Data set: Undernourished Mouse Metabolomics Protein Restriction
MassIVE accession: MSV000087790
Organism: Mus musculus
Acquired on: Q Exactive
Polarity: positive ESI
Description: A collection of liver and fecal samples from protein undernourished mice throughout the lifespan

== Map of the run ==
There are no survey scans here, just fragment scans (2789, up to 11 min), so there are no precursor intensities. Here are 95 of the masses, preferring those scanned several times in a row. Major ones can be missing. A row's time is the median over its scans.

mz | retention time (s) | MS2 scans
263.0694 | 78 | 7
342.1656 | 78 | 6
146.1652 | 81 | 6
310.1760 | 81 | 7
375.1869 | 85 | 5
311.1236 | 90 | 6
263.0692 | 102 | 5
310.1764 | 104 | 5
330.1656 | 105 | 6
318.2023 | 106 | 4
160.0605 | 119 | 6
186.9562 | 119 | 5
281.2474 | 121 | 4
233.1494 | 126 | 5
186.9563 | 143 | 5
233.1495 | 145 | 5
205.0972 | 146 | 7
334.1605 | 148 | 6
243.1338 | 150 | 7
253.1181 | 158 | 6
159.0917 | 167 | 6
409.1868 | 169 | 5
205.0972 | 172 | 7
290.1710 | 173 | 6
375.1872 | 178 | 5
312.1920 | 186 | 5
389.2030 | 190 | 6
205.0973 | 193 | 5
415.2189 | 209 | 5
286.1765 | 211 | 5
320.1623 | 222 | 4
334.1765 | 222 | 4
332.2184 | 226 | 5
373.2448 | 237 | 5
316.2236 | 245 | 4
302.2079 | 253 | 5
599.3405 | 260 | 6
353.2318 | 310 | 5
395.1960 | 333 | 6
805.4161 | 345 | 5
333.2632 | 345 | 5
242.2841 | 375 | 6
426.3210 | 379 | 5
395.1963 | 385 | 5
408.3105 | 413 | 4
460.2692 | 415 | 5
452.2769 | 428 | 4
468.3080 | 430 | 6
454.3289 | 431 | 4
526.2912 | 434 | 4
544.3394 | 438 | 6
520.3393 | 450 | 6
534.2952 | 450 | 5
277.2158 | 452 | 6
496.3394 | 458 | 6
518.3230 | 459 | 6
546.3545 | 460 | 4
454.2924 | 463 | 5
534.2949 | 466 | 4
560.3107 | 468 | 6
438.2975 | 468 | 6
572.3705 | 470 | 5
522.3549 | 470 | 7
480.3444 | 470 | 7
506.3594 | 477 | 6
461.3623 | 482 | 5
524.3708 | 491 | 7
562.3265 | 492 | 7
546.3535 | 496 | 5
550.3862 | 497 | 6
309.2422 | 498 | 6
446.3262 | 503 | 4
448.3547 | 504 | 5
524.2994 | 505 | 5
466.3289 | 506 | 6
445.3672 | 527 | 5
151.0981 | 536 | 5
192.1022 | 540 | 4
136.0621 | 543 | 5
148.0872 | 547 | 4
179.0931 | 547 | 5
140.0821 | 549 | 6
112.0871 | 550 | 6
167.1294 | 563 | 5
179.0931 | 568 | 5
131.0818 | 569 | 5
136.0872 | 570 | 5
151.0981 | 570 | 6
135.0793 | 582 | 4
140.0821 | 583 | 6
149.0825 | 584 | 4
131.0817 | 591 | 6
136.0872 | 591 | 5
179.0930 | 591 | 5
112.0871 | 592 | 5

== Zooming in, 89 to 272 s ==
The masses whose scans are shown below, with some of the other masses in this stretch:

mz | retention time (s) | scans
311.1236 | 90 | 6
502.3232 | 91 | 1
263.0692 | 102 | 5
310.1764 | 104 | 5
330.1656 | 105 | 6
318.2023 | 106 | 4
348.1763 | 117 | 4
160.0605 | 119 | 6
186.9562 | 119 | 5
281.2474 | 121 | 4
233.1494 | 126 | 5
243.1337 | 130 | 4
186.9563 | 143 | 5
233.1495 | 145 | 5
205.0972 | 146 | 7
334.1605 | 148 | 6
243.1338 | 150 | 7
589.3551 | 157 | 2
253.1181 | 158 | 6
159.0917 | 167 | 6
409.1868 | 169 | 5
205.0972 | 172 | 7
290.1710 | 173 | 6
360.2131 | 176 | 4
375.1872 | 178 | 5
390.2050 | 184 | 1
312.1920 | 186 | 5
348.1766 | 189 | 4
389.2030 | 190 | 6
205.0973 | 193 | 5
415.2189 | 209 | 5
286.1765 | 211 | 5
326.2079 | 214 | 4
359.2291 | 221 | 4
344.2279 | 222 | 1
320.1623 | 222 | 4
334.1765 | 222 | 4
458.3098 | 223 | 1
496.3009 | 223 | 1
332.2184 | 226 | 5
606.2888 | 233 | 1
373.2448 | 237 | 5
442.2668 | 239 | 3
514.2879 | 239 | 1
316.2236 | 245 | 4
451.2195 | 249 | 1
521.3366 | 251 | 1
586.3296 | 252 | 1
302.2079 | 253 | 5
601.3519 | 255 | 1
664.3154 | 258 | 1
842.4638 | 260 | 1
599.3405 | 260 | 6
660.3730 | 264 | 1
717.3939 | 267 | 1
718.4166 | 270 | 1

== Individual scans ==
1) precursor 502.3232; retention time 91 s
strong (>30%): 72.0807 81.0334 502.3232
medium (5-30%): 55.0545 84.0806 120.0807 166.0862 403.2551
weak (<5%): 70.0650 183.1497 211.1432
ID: Fragments with one fitting formula: 120.0807 C8H10N+, 84.0806 C5H10N+, 81.0334 C5H5O+, 72.0807 C4H10N+, 55.0545 C4H7+. No confident formula. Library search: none.

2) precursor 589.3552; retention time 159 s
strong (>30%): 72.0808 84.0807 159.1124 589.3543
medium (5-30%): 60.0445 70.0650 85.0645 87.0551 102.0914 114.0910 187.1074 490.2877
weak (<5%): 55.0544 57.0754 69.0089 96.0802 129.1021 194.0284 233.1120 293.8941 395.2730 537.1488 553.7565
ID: Fragments with one fitting formula: 129.1021 C6H13N2O+, 102.0914 C5H12NO+, 96.0802 C6H10N+, 87.0551 C3H7N2O+, 84.0807 C5H10N+, 72.0808 C4H10N+, 70.0650 C4H8N+, 69.0089 C2HN2O+, 60.0445 C2H6NO+, 55.0544 C4H7+. Ranked ion formulas (unconfirmed): C26H49N6O9+, score 0.10. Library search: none.

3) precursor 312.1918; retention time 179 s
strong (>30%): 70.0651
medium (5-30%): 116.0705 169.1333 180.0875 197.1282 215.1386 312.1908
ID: [M+H]+ of C15H25N3O4; a weak lead is Pro-Val-Pro, CC(C)C(NC(=O)C1CCCN1)C(=O)N1CCCC1C(=O)O or something close to it. Estimated probability 0.63. Class: Carboxylic acids and derivatives.
Peak assignments:
- 312.1908 = C15H26N3O4+ (precursor)
- 215.1386 = C10H19N2O3+ loss of C5H7NO
- 197.1282 = C10H17N2O2+
- 169.1333 = C9H17N2O+
- 116.0705 = C5H10NO2+
- 70.0651 = C4H8N+

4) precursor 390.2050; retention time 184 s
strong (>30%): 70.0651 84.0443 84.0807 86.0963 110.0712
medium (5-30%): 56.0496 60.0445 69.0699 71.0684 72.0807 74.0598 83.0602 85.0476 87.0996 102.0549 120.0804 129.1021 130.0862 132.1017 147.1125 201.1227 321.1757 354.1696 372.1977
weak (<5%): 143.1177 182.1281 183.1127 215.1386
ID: Tentative composition C16H29N4O7+. What was isolated is the M+1 isotope of that ion. Estimated probability 0.61.

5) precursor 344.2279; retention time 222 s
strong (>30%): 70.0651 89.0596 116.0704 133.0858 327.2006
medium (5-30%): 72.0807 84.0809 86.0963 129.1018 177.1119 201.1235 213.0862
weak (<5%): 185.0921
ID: Tentative composition C14H34NO8+. Estimated probability 0.82.
Peak assignments:
- 327.2006 = C14H31O8+ loss of NH3
- 177.1119 = C8H17O4+
- 133.0858 = C6H13O3+
- 89.0596 = C4H9O2+

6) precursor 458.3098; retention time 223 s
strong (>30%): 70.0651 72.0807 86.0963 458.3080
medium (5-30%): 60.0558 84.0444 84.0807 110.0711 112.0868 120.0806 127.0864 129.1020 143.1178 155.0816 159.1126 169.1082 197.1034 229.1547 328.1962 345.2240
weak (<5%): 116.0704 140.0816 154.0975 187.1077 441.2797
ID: Tentative composition C20H40N7O5+. Estimated probability 0.72.
Peak assignments:
- 458.3080 = C20H40N7O5+ (precursor)
- 441.2797 = C20H37N6O5+ loss of NH3
- 345.2240 = C14H29N6O4+
- 328.1962 = C14H26N5O4+
- 229.1547 = C11H21N2O3+
- 197.1034 = C8H13N4O2+
- 187.1077 = C8H15N2O3+
- 169.1082 = C7H13N4O+
- 159.1126 = C7H15N2O2+
- 155.0816 = C7H11N2O2+
- 154.0975 = C7H12N3O+
- 143.1178 = C7H15N2O+
- 140.0816 = C6H10N3O+
- 129.1020 = C6H13N2O+
- 127.0864 = C6H11N2O+
- 120.0806 = C8H10N+
- 116.0704 = C5H10NO2+
- 112.0868 = C5H10N3+
- 110.0711 = C5H8N3+
- 86.0963 = C5H12N+
- 84.0807 = C5H10N+
- 84.0444 = C4H6NO+
- 72.0807 = C4H10N+
- 70.0651 = C4H8N+

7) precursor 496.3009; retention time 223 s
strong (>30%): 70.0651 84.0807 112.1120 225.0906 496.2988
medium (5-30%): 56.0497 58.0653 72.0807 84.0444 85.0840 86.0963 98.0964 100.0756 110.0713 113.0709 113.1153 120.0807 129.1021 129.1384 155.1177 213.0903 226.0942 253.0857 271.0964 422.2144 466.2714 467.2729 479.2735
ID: Tentative composition C28H39N4O4+. What was isolated is the M+1 isotope of that ion. Estimated probability 0.56.

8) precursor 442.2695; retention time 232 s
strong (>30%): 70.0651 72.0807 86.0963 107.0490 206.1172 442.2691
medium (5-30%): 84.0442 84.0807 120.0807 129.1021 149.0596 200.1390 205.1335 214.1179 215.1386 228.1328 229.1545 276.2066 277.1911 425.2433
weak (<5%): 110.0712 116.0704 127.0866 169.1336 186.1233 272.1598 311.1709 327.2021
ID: Likely formula C25H35N3O4 ([M+H]+, ion C25H36N3O4+). Estimated probability 0.88. Class: Phenols. A better scan would help confirm this.
Peak assignments:
- 442.2691 = C25H36N3O4+ (precursor)
- 425.2433 = C25H33N2O4+ loss of NH3
- 277.1911 = C16H25N2O2+
- 276.2066 = C16H26N3O+
- 272.1598 = C12H22N3O4+
- 229.1545 = C11H21N2O3+
- 215.1386 = C10H19N2O3+
- 214.1179 = C9H16N3O3+
- 206.1172 = C12H16NO2+
- 205.1335 = C12H17N2O+
- 200.1390 = C9H18N3O2+
- 186.1233 = C8H16N3O2+
- 169.1336 = C9H17N2O+
- 149.0596 = C9H9O2+
- 129.1021 = C6H13N2O+
- 127.0866 = C6H11N2O+
- 120.0807 = C8H10N+
- 116.0704 = C5H10NO2+
- 110.0712 = C5H8N3+
- 107.0490 = C7H7O+
- 86.0963 = C5H12N+
- 84.0807 = C5H10N+
- 84.0442 = C4H6NO+
- 72.0807 = C4H10N+
- 70.0651 = C4H8N+
Structure candidates for C25H35N3O4 [M+H]+, most likely first:
- 0.13 NCCCCN(CCCNC(=O)CCc1ccc(O)cc1)C(=O)CCc1ccc(O)cc1 (in silico)
- 0.03 O=C(CCc1ccc(O)cc1)NCCCCNCCCNC(=O)CCc1ccc(O)cc1 (in silico)
- 0.84 not listed

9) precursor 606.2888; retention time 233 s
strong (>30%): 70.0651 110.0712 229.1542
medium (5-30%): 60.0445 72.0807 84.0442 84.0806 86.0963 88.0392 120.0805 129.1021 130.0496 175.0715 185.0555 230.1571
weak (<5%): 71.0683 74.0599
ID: Fragments with one fitting formula: 130.0496 C5H8NO3+, 129.1021 C6H13N2O+, 120.0805 C8H10N+, 110.0712 C5H8N3+, 88.0392 C3H6NO2+, 86.0963 C5H12N+, 84.0806 C5H10N+, 84.0442 C4H6NO+, 72.0807 C4H10N+, 70.0651 C4H8N+, 60.0445 C2H6NO+. No confident formula. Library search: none.

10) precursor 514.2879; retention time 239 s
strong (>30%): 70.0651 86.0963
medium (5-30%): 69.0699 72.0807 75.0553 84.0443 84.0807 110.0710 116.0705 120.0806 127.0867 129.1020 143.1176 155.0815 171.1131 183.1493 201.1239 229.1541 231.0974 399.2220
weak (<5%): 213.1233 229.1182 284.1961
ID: Tentative composition C23H40N5O8+. Estimated probability 0.69.
Peak assignments:
- 399.2220 = C18H31N4O6+
- 284.1961 = C14H26N3O3+
- 231.0974 = C9H15N2O5+
- 229.1541 = C11H21N2O3+
- 229.1182 = C10H17N2O4+
- 213.1233 = C10H17N2O3+
- 201.1239 = C9H17N2O3+
- 183.1493 = C10H19N2O+
- 171.1131 = C8H15N2O2+
- 155.0815 = C7H11N2O2+
- 143.1176 = C7H15N2O+
- 129.1020 = C6H13N2O+
- 127.0867 = C6H11N2O+
- 120.0806 = C8H10N+
- 116.0705 = C5H10NO2+
- 110.0710 = C5H8N3+
- 86.0963 = C5H12N+
- 84.0807 = C5H10N+
- 84.0443 = C4H6NO+
- 75.0553 = C2H7N2O+
- 72.0807 = C4H10N+
- 70.0651 = C4H8N+
- 69.0699 = C5H9+

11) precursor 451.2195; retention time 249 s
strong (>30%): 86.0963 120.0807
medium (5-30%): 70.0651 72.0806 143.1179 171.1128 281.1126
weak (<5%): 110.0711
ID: Likely formula C21H30N4O7 ([M+H]+, ion C21H31N4O7+). Estimated probability 0.82. Class: Polypeptides. A better scan would help confirm this.
Peak assignments:
- 281.1126 = C13H17N2O5+
- 171.1128 = C8H15N2O2+
- 143.1179 = C7H15N2O+
- 120.0807 = C8H10N+
- 110.0711 = C5H8N3+
- 86.0963 = C5H12N+
- 72.0806 = C4H10N+
- 70.0651 = C4H8N+
Structure candidates for C21H30N4O7 [M+H]+, most likely first:
- 0.09 CCC(C)C(NC(=O)C(CC(=O)O)NC(=O)CNC(=O)C(N)Cc1ccccc1)C(=O)O (in silico)
- 0.03 CC(C)CC(NC(=O)C(CC(=O)O)NC(=O)CNC(=O)C(N)Cc1ccccc1)C(=O)O (in silico)
- 0.88 not listed

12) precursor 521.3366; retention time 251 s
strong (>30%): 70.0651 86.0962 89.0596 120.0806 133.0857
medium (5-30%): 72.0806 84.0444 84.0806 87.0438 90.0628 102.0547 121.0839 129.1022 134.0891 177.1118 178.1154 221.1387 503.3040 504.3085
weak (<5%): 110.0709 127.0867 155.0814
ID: Tentative composition C22H50NO12+. Estimated probability 0.77. Class: Organooxygen compounds. What was isolated is the M+1 isotope of that ion.

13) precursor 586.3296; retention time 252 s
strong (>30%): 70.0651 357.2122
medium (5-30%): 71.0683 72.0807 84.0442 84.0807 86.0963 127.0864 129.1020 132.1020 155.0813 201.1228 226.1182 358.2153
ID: Tentative composition C26H45N6O9+. What was isolated is the M+1 isotope of that ion. Estimated probability 0.55.

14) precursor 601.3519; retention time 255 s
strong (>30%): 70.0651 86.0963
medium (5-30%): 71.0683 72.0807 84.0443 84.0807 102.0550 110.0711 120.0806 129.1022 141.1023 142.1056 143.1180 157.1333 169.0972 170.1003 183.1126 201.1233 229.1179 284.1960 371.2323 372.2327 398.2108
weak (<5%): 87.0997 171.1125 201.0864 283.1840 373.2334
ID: Fragments with one fitting formula: 169.0972 C8H13N2O2+, 157.1333 C8H17N2O+, 143.1180 C7H15N2O+, 141.1023 C7H13N2O+, 129.1022 C6H13N2O+, 120.0806 C8H10N+, 110.0711 C5H8N3+, 102.0550 C4H8NO2+, 86.0963 C5H12N+, 84.0807 C5H10N+, 84.0443 C4H6NO+, 72.0807 C4H10N+, 70.0651 C4H8N+. No confident formula. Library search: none.

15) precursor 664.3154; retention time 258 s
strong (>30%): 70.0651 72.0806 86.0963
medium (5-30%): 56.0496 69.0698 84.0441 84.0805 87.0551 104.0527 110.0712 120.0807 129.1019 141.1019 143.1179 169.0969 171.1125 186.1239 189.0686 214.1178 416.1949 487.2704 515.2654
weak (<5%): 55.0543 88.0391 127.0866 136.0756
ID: Likely formula C27H49N7O8S2 ([M+H]+, ion C27H50N7O8S2+). Estimated probability 0.90.
Peak assignments:
- 416.1949 = C17H30N5O5S+
- 214.1178 = C9H16N3O3+
- 189.0686 = C7H13N2O2S+
- 186.1239 = C8H16N3O2+
- 171.1125 = C8H15N2O2+
- 169.0969 = C8H13N2O2+
- 143.1179 = C7H15N2O+
- 141.1019 = C7H13N2O+
- 136.0756 = C8H10NO+
- 129.1019 = C6H13N2O+
- 127.0866 = C6H11N2O+
- 120.0807 = C8H10N+
- 110.0712 = C5H8N3+
- 104.0527 = C4H10NS+
- 88.0391 = C3H6NO2+
- 87.0551 = C3H7N2O+
- 86.0963 = C5H12N+
- 84.0805 = C5H10N+
- 84.0441 = C4H6NO+
- 72.0806 = C4H10N+
- 70.0651 = C4H8N+
- 69.0698 = C5H9+
- 56.0496 = C3H6N+
- 55.0543 = C4H7+
Structure candidates for C27H49N7O8S2 [M+H]+, most likely first:
- 0.12 CCC(C)C(NC(=O)CNC(=O)C(N)CCSC)C(=O)NC(CC(N)=O)C(=O)NC(C(=O)NC(CCSC)C(=O)O)C(C)C (in silico)
- 0.88 not listed

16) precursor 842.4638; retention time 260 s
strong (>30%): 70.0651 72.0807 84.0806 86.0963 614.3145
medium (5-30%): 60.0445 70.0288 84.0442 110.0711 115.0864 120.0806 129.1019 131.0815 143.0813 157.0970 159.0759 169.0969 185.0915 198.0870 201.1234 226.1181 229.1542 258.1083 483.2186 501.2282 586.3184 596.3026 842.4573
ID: Tentative composition C37H64N9O13+. Estimated probability 0.56.
Peak assignments:
- 842.4573 = C37H64N9O13+ (precursor)
- 229.1542 = C11H21N2O3+
- 226.1181 = C10H16N3O3+
- 201.1234 = C9H17N2O3+
- 198.0870 = C8H12N3O3+
- 185.0915 = C8H13N2O3+
- 169.0969 = C8H13N2O2+
- 159.0759 = C6H11N2O3+
- 157.0970 = C7H13N2O2+
- 143.0813 = C6H11N2O2+
- 131.0815 = C5H11N2O2+
- 129.1019 = C6H13N2O+
- 120.0806 = C8H10N+
- 115.0864 = C5H11N2O+
- 110.0711 = C5H8N3+
- 86.0963 = C5H12N+
- 84.0806 = C5H10N+
- 84.0442 = C4H6NO+
- 72.0807 = C4H10N+
- 70.0651 = C4H8N+
- 70.0288 = C3H4NO+
- 60.0445 = C2H6NO+

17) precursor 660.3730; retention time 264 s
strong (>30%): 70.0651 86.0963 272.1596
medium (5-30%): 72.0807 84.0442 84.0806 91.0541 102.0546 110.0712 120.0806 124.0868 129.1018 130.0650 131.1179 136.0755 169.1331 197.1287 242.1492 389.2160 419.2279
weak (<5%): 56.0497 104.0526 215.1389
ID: Likely formula C32H49N7O8 ([M+H]+, ion C32H50N7O8+). Estimated probability 0.90. Class: Polypeptides.
Peak assignments:
- 419.2279 = C21H31N4O5+
- 272.1596 = C12H22N3O4+
- 242.1492 = C11H20N3O3+
- 215.1389 = C10H19N2O3+
- 197.1287 = C10H17N2O2+
- 169.1331 = C9H17N2O+
- 136.0755 = C8H10NO+
- 131.1179 = C6H15N2O+
- 130.0650 = C9H8N+
- 129.1018 = C6H13N2O+
- 124.0868 = C6H10N3+
- 120.0806 = C8H10N+
- 110.0712 = C5H8N3+
- 102.0546 = C4H8NO2+
- 91.0541 = C7H7+
- 86.0963 = C5H12N+
- 84.0806 = C5H10N+
- 84.0442 = C4H6NO+
- 72.0807 = C4H10N+
- 70.0651 = C4H8N+
- 56.0497 = C3H6N+
Structure candidates for C32H49N7O8 [M+H]+, most likely first:
- 0.15 CC(C)CC(N)C(=O)NC(CCC(N)=O)C(=O)NC(Cc1ccccc1)C(=O)N1CCCC1C(=O)NC(C(=O)NCC(=O)O)C(C)C (in silico)
- 0.85 not listed

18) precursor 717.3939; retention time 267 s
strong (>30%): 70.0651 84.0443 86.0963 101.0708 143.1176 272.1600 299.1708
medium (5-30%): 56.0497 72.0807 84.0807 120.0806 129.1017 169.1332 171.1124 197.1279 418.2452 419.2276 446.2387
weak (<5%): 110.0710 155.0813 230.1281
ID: Likely formula C34H52N8O9 ([M+H]+, ion C34H53N8O9+). Estimated probability 0.73.
Peak assignments:
- 418.2452 = C21H32N5O4+
- 272.1600 = C12H22N3O4+
- 230.1281 = C13H16N3O+
- 197.1279 = C10H17N2O2+
- 171.1124 = C8H15N2O2+
- 169.1332 = C9H17N2O+
- 155.0813 = C7H11N2O2+
- 143.1176 = C7H15N2O+
- 129.1017 = C6H13N2O+
- 120.0806 = C8H10N+
- 110.0710 = C5H8N3+
- 101.0708 = C4H9N2O+
- 86.0963 = C5H12N+
- 84.0807 = C5H10N+
- 84.0443 = C4H6NO+
- 72.0807 = C4H10N+
- 70.0651 = C4H8N+
- 56.0497 = C3H6N+

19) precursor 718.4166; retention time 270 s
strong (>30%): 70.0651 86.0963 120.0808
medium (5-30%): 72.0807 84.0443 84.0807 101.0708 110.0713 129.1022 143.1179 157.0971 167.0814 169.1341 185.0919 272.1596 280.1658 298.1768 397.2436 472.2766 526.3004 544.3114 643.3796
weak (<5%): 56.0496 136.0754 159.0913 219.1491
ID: Likely formula C35H55N7O9 ([M+H]+, ion C35H56N7O9+). Estimated probability 0.72.
Peak assignments:
- 643.3796 = C33H51N6O7+ loss of C2H5NO2
- 544.3114 = C28H42N5O6+
- 472.2766 = C21H38N5O7+
- 280.1658 = C14H22N3O3+
- 272.1596 = C12H22N3O4+
- 219.1491 = C13H19N2O+
- 185.0919 = C8H13N2O3+
- 169.1341 = C9H17N2O+
- 167.0814 = C8H11N2O2+
- 159.0913 = C10H11N2+
- 157.0971 = C7H13N2O2+
- 143.1179 = C7H15N2O+
- 136.0754 = C8H10NO+
- 129.1022 = C6H13N2O+
- 120.0808 = C8H10N+
- 110.0713 = C5H8N3+
- 101.0708 = C4H9N2O+
- 86.0963 = C5H12N+
- 84.0807 = C5H10N+
- 84.0443 = C4H6NO+
- 72.0807 = C4H10N+
- 70.0651 = C4H8N+
- 56.0496 = C3H6N+

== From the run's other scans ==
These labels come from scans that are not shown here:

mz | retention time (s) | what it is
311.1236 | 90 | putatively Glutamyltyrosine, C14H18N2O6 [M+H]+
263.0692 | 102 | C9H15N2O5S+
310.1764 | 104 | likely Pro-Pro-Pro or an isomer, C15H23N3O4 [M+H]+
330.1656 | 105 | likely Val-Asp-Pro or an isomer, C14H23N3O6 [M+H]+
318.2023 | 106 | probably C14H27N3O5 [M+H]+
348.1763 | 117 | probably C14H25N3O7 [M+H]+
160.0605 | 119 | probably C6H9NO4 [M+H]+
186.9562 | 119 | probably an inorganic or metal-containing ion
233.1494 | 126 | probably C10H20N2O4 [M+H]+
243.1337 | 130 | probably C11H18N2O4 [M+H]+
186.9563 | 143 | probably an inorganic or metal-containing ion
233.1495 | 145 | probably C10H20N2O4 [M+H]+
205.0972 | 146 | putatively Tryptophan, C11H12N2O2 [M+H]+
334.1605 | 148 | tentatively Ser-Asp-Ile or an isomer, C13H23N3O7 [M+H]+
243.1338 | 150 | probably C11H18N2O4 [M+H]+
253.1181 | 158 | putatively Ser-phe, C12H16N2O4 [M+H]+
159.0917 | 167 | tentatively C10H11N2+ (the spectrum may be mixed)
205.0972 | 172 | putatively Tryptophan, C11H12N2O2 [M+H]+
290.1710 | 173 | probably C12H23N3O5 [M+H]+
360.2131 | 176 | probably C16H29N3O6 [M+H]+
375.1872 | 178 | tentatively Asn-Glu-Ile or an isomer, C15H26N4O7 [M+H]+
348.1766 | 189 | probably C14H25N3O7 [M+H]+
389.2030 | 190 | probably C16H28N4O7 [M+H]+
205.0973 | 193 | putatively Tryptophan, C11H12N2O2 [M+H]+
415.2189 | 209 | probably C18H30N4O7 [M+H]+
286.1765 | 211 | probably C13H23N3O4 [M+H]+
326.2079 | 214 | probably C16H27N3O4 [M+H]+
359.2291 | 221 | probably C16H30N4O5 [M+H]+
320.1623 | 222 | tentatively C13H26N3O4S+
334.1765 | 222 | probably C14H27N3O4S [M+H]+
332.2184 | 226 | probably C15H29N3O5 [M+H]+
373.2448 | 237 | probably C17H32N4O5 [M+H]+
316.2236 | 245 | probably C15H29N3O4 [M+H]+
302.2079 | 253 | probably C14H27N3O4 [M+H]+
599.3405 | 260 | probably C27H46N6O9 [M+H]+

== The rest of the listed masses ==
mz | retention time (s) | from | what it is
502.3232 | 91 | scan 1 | not assigned
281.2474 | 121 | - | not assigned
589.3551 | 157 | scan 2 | not assigned
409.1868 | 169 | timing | probably [2M+H]+ of the molecule that gives 205.0972 (putatively Tryptophan)
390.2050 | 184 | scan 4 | perhaps an isotope peak of C16H29N4O7+
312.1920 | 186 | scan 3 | tentatively Pro-Val-Pro or an isomer, C15H25N3O4 [M+H]+
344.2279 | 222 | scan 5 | tentatively C14H34NO8+
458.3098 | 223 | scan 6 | tentatively C20H40N7O5+
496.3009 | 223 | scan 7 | perhaps an isotope peak of C28H39N4O4+
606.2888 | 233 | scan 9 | not assigned
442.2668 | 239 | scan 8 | probably C25H35N3O4 [M+H]+
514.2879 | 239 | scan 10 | tentatively C23H40N5O8+
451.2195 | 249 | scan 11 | probably C21H30N4O7 [M+H]+
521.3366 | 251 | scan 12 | perhaps an isotope peak of C22H50NO12+
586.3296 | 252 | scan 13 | perhaps an isotope peak of C26H45N6O9+
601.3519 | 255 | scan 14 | not assigned
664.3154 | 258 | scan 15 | probably C27H49N7O8S2 [M+H]+
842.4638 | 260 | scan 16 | tentatively C37H64N9O13+
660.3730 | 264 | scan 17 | probably C32H49N7O8 [M+H]+
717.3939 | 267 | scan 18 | probably C34H52N8O9 [M+H]+
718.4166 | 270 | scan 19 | probably C35H55N7O9 [M+H]+

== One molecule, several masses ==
- At 172 s, 2 masses probably come from one molecule, putatively Tryptophan (C11H12N2O2): 205.0972 [M+H]+ and 409.1868 [2M+H]+.